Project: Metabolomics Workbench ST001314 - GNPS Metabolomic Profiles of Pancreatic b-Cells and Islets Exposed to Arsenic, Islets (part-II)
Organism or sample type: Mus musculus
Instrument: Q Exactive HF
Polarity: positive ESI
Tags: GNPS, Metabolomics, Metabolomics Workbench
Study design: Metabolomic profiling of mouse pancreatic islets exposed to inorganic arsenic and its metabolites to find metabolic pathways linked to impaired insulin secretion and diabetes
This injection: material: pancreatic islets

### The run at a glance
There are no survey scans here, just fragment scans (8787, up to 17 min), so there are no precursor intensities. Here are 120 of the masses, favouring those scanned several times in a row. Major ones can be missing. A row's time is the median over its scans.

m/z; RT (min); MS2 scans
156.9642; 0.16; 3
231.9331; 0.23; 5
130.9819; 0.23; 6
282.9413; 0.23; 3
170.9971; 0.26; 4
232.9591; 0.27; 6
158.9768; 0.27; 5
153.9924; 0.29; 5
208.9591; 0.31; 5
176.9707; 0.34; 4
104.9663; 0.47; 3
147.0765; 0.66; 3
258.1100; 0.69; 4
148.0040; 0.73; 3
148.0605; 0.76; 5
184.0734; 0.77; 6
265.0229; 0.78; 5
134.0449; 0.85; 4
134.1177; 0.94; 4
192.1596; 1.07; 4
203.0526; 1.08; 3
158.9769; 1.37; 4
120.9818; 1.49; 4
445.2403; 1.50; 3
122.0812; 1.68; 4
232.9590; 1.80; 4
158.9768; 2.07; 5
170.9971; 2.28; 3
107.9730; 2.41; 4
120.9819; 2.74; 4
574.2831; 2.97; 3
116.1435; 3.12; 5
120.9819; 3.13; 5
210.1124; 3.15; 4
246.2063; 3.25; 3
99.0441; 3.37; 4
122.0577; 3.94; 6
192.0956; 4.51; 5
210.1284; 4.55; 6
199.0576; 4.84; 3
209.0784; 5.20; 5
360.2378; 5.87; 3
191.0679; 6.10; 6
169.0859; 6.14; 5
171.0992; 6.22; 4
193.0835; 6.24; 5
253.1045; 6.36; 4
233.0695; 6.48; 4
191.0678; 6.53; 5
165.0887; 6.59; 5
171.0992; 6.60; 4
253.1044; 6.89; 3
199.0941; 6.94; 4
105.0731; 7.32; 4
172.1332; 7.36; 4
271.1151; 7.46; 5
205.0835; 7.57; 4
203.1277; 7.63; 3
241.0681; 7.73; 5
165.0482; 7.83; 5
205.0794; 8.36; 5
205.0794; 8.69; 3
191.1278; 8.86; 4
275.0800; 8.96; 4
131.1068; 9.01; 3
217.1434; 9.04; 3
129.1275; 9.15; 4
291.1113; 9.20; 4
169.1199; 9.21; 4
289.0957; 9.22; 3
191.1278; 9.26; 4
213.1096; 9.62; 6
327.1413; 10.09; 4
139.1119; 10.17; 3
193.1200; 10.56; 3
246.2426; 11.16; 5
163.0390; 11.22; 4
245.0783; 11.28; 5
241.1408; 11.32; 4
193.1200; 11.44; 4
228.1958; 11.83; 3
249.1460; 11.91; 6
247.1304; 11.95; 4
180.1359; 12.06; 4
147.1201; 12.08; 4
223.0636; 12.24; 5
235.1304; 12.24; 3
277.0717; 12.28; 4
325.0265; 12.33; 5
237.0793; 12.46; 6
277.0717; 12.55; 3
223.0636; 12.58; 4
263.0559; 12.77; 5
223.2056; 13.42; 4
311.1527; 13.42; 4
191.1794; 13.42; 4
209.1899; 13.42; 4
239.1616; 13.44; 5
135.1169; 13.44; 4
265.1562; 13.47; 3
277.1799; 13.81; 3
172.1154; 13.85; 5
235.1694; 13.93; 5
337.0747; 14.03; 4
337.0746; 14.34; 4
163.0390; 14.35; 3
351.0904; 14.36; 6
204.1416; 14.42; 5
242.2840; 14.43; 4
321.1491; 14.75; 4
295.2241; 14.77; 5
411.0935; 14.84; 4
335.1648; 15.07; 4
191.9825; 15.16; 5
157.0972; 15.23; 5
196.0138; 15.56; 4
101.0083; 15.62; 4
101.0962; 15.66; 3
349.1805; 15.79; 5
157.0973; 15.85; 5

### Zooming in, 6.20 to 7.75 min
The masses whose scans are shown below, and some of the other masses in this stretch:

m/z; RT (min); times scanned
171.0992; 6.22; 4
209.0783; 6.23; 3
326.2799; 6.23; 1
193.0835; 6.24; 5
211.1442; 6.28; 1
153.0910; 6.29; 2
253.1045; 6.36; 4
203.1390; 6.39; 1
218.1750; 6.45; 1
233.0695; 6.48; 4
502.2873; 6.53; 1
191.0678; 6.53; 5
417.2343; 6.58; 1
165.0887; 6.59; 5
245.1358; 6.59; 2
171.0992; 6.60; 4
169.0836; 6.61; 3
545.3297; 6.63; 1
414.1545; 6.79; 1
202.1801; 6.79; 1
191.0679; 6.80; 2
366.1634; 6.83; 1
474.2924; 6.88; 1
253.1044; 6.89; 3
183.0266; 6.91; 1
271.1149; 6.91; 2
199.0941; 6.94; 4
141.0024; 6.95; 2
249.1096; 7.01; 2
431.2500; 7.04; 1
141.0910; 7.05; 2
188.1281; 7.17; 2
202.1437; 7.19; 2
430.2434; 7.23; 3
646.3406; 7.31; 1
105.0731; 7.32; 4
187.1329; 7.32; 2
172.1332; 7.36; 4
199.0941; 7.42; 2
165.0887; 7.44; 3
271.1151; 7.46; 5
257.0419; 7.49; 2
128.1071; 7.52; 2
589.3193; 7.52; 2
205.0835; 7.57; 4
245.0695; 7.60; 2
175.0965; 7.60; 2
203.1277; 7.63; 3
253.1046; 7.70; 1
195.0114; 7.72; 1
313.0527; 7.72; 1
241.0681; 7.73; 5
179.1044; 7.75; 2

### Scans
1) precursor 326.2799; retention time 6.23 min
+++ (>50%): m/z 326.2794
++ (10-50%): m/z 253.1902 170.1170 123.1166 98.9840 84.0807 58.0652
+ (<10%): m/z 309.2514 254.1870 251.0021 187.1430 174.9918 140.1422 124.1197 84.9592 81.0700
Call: Ion C18H36N3O2+, likely [M+H]+ of C18H35N3O2; structure open. Estimated probability 0.99. Likely class: Fatty Acyls.
Ranked candidates for C18H35N3O2 [M+H]+: CC1(C)CC(NC(=O)CCCCCCCC(N)=O)CC(C)(C)N1 (in silico) (0.19); none of these (0.81)
Peak assignments: 58.0652 = C3H8N+; 81.0700 = C6H9+; 84.0807 = C5H10N+; 123.1166 = C9H15+; 170.1170 = C9H16NO2+; 187.1430 = C9H19N2O2+; 253.1902 = C14H25N2O2+ (loss of C4H11N); 326.2794 = C18H36N3O2+ precursor

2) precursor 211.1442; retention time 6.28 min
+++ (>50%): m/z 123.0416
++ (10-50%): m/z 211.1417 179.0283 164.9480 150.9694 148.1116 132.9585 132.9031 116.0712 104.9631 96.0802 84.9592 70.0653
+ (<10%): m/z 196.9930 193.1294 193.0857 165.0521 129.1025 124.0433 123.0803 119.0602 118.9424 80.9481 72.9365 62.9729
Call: Tentative composition C11H19N2O2+.

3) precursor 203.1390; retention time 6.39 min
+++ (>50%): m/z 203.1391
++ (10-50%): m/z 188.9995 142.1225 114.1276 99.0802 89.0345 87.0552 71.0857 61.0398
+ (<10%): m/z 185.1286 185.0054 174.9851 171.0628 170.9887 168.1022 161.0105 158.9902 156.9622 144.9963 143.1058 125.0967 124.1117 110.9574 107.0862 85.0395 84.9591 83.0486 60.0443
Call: Composition C9H19N2O3+; not identified further. Estimated probability 0.97.
Peak assignments: 60.0443 = C2H6NO+; 71.0857 = C5H11+; 83.0486 = C5H7O+; 85.0395 = C3H5N2O+; 87.0552 = C3H7N2O+; 89.0345 = C2H5N2O2+; 99.0802 = C6H11O+; 107.0862 = C8H11+; 114.1276 = C7H16N+ (loss of C2H3NO3); 124.1117 = C8H14N+ (loss of CH5NO3); 125.0967 = C8H13O+ (loss of CH6N2O2); 142.1225 = C8H16NO+ (loss of CH3NO2); 143.1058 = C8H15O2+ (loss of CH4N2O); 168.1022 = C9H14NO2+ (loss of H2O + NH3); 185.1286 = C9H17N2O2+ (loss of H2O); 203.1391 = C9H19N2O3+ precursor

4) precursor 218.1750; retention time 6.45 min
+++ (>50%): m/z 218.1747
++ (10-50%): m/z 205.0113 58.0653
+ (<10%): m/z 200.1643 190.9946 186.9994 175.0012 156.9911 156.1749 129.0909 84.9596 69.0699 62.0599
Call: Tentative composition C11H24NO3+. Estimated probability 0.51.
Peak assignments: 58.0653 = C3H8N+; 62.0599 = C2H8NO+; 69.0699 = C5H9+; 129.0909 = C7H13O2+ (loss of C4H11NO); 156.1749 = C10H22N+ (loss of CH2O3); 200.1643 = C11H22NO2+ (loss of H2O); 218.1747 = C11H24NO3+ precursor

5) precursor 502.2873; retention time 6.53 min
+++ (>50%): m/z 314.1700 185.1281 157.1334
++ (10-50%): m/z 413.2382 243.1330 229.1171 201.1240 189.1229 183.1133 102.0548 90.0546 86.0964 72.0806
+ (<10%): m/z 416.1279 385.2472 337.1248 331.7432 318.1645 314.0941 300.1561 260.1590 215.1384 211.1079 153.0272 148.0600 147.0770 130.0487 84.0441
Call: Ion C22H40N5O8+, likely [M+H]+ of C22H39N5O8; structure open. Estimated probability 0.99.
Peak assignments: 72.0806 = C4H10N+; 84.0441 = C4H6NO+; 86.0964 = C5H12N+; 90.0546 = C3H8NO2+; 102.0548 = C4H8NO2+; 147.0770 = C5H11N2O3+; 148.0600 = C5H10NO4+; 157.1334 = C8H17N2O+; 183.1133 = C9H15N2O2+; 185.1281 = C9H17N2O2+; 189.1229 = C8H17N2O3+; 201.1240 = C9H17N2O3+; 211.1079 = C10H15N2O3+; 215.1384 = C10H19N2O3+; 229.1171 = C10H17N2O4+; 243.1330 = C11H19N2O4+; 314.1700 = C14H24N3O5+; 413.2382 = C19H33N4O6+ (loss of C3H7NO2)

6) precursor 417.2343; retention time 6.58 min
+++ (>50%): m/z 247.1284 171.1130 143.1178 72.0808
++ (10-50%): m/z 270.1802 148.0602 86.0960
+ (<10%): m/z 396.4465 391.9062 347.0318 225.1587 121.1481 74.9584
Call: Ion C18H33N4O7+, likely [M+H]+ of C18H32N4O7; structure open. Estimated probability 0.98. Likely class: Polypeptides.
Ranked candidates for C18H32N4O7 [M+H]+: CC(C)CC(NC(=O)CN)C(=O)NC(C(=O)NC(CCC(=O)O)C(=O)O)C(C)C (in silico) (0.10); CCC(C)C(NC(=O)CN)C(=O)NC(C(=O)NC(CCC(=O)O)C(=O)O)C(C)C (in silico) (0.03); none of these (0.87)
Peak assignments: 72.0808 = C4H10N+; 86.0960 = C5H12N+; 143.1178 = C7H15N2O+; 148.0602 = C5H10NO4+; 171.1130 = C8H15N2O2+; 225.1587 = C12H21N2O2+; 247.1284 = C10H19N2O5+; 270.1802 = C13H24N3O3+

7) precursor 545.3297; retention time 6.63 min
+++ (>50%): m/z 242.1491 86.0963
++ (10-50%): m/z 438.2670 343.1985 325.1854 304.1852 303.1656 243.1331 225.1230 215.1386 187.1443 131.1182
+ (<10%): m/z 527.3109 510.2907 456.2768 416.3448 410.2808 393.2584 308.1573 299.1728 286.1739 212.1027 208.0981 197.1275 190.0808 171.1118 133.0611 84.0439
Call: Ion C24H45N6O8+, likely [M+H]+ of C24H44N6O8; structure open. Estimated probability 0.99.
Peak assignments: 84.0439 = C4H6NO+; 86.0963 = C5H12N+; 131.1182 = C6H15N2O+; 133.0611 = C4H9N2O3+; 171.1118 = C8H15N2O2+; 187.1443 = C9H19N2O2+; 197.1275 = C10H17N2O2+; 212.1027 = C9H14N3O3+; 215.1386 = C10H19N2O3+; 225.1230 = C11H17N2O3+; 242.1491 = C11H20N3O3+; 243.1331 = C11H19N2O4+; 303.1656 = C12H23N4O5+; 325.1854 = C14H29O8+; 343.1985 = C17H29NO6+•; 393.2584 = C18H37N2O7+; 510.2907 = C24H40N5O7+ (loss of H2O + NH3)

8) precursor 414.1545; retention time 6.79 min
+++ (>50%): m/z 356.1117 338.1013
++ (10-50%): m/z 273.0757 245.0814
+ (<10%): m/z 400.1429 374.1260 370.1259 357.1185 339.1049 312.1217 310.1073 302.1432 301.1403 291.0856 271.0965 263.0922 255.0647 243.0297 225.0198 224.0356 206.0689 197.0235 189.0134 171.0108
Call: Composition C22H24NO7+; not identified further. Estimated probability 0.97.
Peak assignments: 245.0814 = C14H13O4+; 255.0647 = C15H11O4+; 271.0965 = C16H15O4+; 273.0757 = C15H13O5+; 338.1013 = C19H16NO5+ (loss of C3H8O2); 356.1117 = C19H18NO6+ (loss of C3H6O)

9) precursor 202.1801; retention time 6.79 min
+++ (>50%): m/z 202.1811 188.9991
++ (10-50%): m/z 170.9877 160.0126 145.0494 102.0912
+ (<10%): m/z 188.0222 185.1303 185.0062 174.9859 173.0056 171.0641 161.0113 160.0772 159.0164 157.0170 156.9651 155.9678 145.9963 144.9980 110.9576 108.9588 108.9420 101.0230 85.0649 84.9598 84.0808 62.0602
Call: Composition C11H24NO2+; not identified further.

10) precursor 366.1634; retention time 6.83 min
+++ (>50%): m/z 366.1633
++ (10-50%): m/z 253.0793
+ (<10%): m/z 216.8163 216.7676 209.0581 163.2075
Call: Composition C15H25N3NaO6+; not identified further. This ion alone may not settle the call. Estimated probability 0.98.
Peak assignments: 253.0793 = C9H14N2NaO5+; 366.1633 = C15H25N3NaO6+ precursor

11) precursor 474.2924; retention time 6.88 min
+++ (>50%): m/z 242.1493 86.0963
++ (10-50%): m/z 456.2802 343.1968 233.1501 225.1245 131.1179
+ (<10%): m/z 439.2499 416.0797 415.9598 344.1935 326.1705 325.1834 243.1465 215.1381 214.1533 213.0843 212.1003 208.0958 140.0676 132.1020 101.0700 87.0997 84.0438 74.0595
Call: Ion C21H40N5O7+, likely [M+H]+ of C21H39N5O7; structure open. Estimated probability 0.99.
Peak assignments: 74.0595 = C3H8NO+; 84.0438 = C4H6NO+; 86.0963 = C5H12N+; 131.1179 = C6H15N2O+; 132.1020 = C6H14NO2+; 208.0958 = C11H14NO3+; 215.1381 = C10H19N2O3+; 233.1501 = C10H21N2O4+; 242.1493 = C11H20N3O3+; 326.1705 = C15H24N3O5+; 343.1968 = C15H27N4O5+; 456.2802 = C21H38N5O6+ (loss of H2O)

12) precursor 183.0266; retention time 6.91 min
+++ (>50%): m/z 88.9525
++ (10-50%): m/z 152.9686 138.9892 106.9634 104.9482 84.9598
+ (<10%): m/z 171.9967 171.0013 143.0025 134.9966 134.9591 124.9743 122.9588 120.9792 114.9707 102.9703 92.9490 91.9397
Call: Reads as inorganic or metal-containing ion. Estimated probability 0.80.

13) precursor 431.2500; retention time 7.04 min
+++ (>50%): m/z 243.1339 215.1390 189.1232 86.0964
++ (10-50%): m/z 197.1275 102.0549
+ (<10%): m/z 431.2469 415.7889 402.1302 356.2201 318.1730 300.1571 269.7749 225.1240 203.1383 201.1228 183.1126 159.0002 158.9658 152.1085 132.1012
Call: Ion C19H35N4O7+, likely [M+H]+ of C19H34N4O7; structure open. Estimated probability 0.99.
Peak assignments: 86.0964 = C5H12N+; 102.0549 = C4H8NO2+; 189.1232 = C8H17N2O3+; 197.1275 = C10H17N2O2+; 201.1228 = C9H17N2O3+; 215.1390 = C10H19N2O3+; 225.1240 = C11H17N2O3+; 243.1339 = C11H19N2O4+; 431.2469 = C19H35N4O7+ precursor

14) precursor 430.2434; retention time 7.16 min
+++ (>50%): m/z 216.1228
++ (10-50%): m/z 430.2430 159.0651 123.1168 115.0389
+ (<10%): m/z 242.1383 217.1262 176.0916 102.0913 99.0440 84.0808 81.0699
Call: Likely COC(=O)CCC(=O)OCCN1C(C)(C)CC(OC(=O)CCC(=O)OC)CC1(C)C (C21H35NO8, [M+H]+). Estimated probability 0.78. Likely class: Carboxylic acids and derivatives.
Ranked candidates for C21H35NO8 [M+H]+: COC(=O)CCC(=O)OCCN1C(C)(C)CC(OC(=O)CCC(=O)OC)CC1(C)C (0.78); none of these (0.22)
Peak assignments: 81.0699 = C6H9+; 84.0808 = C5H10N+ tetrahydropyridinium (piperidine type); 99.0440 = C5H7O2+; 102.0913 = C5H12NO+; 115.0389 = C5H7O3+ (*C(=O)CCC(=O)OC); 123.1168 = C9H15+; 159.0651 = C7H11O4+ (*CCOC(=O)CCC(=O)OC); 176.0916 = C7H14NO4+; 216.1228 = C10H18NO4+; 430.2430 = C21H36NO8+ precursor

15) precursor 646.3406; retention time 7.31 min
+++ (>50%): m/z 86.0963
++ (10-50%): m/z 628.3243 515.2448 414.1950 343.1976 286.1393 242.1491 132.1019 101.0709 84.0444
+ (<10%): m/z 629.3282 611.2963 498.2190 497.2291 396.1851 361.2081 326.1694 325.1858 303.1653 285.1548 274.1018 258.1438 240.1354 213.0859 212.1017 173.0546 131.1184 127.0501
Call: Ion C27H48N7O11+, likely [M+H]+ of C27H47N7O11; structure open. Estimated probability 0.99.
Peak assignments: 84.0444 = C4H6NO+; 86.0963 = C5H12N+; 101.0709 = C4H9N2O+; 127.0501 = C5H7N2O2+; 131.1184 = C6H15N2O+; 132.1019 = C6H14NO2+; 173.0546 = C6H9N2O4+; 213.0859 = C9H13N2O4+; 242.1491 = C11H20N3O3+; 258.1438 = C11H20N3O4+; 286.1393 = C12H20N3O5+; 303.1653 = C12H23N4O5+; 343.1976 = C15H27N4O5+; 361.2081 = C15H29N4O6+; 396.1851 = C16H30NO10+; 498.2190 = C21H32N5O9+; 515.2448 = C21H35N6O9+

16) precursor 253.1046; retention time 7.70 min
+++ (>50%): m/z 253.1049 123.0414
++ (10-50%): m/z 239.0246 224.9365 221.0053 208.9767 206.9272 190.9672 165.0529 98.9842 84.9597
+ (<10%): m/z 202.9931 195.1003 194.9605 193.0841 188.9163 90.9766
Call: Tentative composition C11H18NaO5+. This spectrum alone may not be enough to confirm it.

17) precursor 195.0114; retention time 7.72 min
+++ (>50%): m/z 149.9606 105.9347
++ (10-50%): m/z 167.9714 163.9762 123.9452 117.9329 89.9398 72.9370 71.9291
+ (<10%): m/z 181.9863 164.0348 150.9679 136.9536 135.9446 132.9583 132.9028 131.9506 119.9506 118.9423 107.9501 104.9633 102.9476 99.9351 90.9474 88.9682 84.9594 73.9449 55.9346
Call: Reads as inorganic or metal-containing ion. Estimated probability 0.80.

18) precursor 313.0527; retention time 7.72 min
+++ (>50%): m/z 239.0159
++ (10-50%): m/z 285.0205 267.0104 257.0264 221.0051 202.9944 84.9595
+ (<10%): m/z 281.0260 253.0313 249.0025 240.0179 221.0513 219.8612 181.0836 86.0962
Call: Best formula C17H12O4S as [M+H]+; not identified further.
Peak assignments: 253.0313 = C15H9O2S+ (loss of C2H4O2); 257.0264 = C14H9O3S+ (loss of C3H4O); 281.0260 = C16H9O3S+ (loss of CH4O); 285.0205 = C15H9O4S+ (loss of C2H4)

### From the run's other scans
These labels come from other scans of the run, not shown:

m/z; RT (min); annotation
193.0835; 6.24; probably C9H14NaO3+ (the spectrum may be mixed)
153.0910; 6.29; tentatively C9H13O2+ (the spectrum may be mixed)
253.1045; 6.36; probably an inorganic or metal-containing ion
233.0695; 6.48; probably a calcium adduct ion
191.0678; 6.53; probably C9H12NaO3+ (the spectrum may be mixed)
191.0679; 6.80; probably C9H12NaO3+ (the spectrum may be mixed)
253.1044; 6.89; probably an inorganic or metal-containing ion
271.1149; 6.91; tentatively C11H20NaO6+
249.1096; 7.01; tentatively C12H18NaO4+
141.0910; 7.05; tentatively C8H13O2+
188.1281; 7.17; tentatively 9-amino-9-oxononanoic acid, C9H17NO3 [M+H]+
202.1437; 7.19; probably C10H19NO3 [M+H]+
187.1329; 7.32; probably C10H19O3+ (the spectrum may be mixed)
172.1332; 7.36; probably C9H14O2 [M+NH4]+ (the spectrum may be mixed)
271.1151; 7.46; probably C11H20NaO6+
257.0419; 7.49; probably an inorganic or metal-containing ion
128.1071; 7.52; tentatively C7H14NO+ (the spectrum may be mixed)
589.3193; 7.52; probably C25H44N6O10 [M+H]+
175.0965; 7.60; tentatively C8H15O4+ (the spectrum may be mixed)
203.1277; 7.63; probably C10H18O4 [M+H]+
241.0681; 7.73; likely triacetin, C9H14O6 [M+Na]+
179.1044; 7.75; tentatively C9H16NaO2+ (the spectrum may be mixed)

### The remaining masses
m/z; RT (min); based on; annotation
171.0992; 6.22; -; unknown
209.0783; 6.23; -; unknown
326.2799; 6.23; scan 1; probably C18H35N3O2 [M+H]+
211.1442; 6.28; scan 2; tentatively C11H19N2O2+
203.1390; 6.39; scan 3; C9H19N2O3+
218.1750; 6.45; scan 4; tentatively C11H24NO3+
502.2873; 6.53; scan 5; probably C22H39N5O8 [M+H]+
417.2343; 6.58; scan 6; probably C18H32N4O7 [M+H]+
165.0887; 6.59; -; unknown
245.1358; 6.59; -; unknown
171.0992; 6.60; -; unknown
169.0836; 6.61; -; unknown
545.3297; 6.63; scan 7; probably C24H44N6O8 [M+H]+
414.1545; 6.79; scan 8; C22H24NO7+
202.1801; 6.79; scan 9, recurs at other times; probably C11H24NO2+ (perhaps background, or a peak's tail)
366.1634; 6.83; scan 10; probably C15H25N3NaO6+
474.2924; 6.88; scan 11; probably C21H39N5O7 [M+H]+
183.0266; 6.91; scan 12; probably an inorganic or metal-containing ion
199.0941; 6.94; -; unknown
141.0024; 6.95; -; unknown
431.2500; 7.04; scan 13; probably C19H34N4O7 [M+H]+
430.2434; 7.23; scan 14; likely COC(=O)CCC(=O)OCCN1C(C)(C)CC(OC(=O)CCC(=O)OC)CC1(C)C, C21H35NO8 [M+H]+, usually a lab contaminant
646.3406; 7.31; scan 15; probably C27H47N7O11 [M+H]+
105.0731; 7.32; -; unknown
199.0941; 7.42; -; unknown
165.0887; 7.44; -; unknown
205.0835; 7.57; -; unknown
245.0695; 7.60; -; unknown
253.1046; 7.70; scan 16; tentatively C11H18NaO5+
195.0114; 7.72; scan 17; probably an inorganic or metal-containing ion
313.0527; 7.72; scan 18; probably C17H12O4S [M+H]+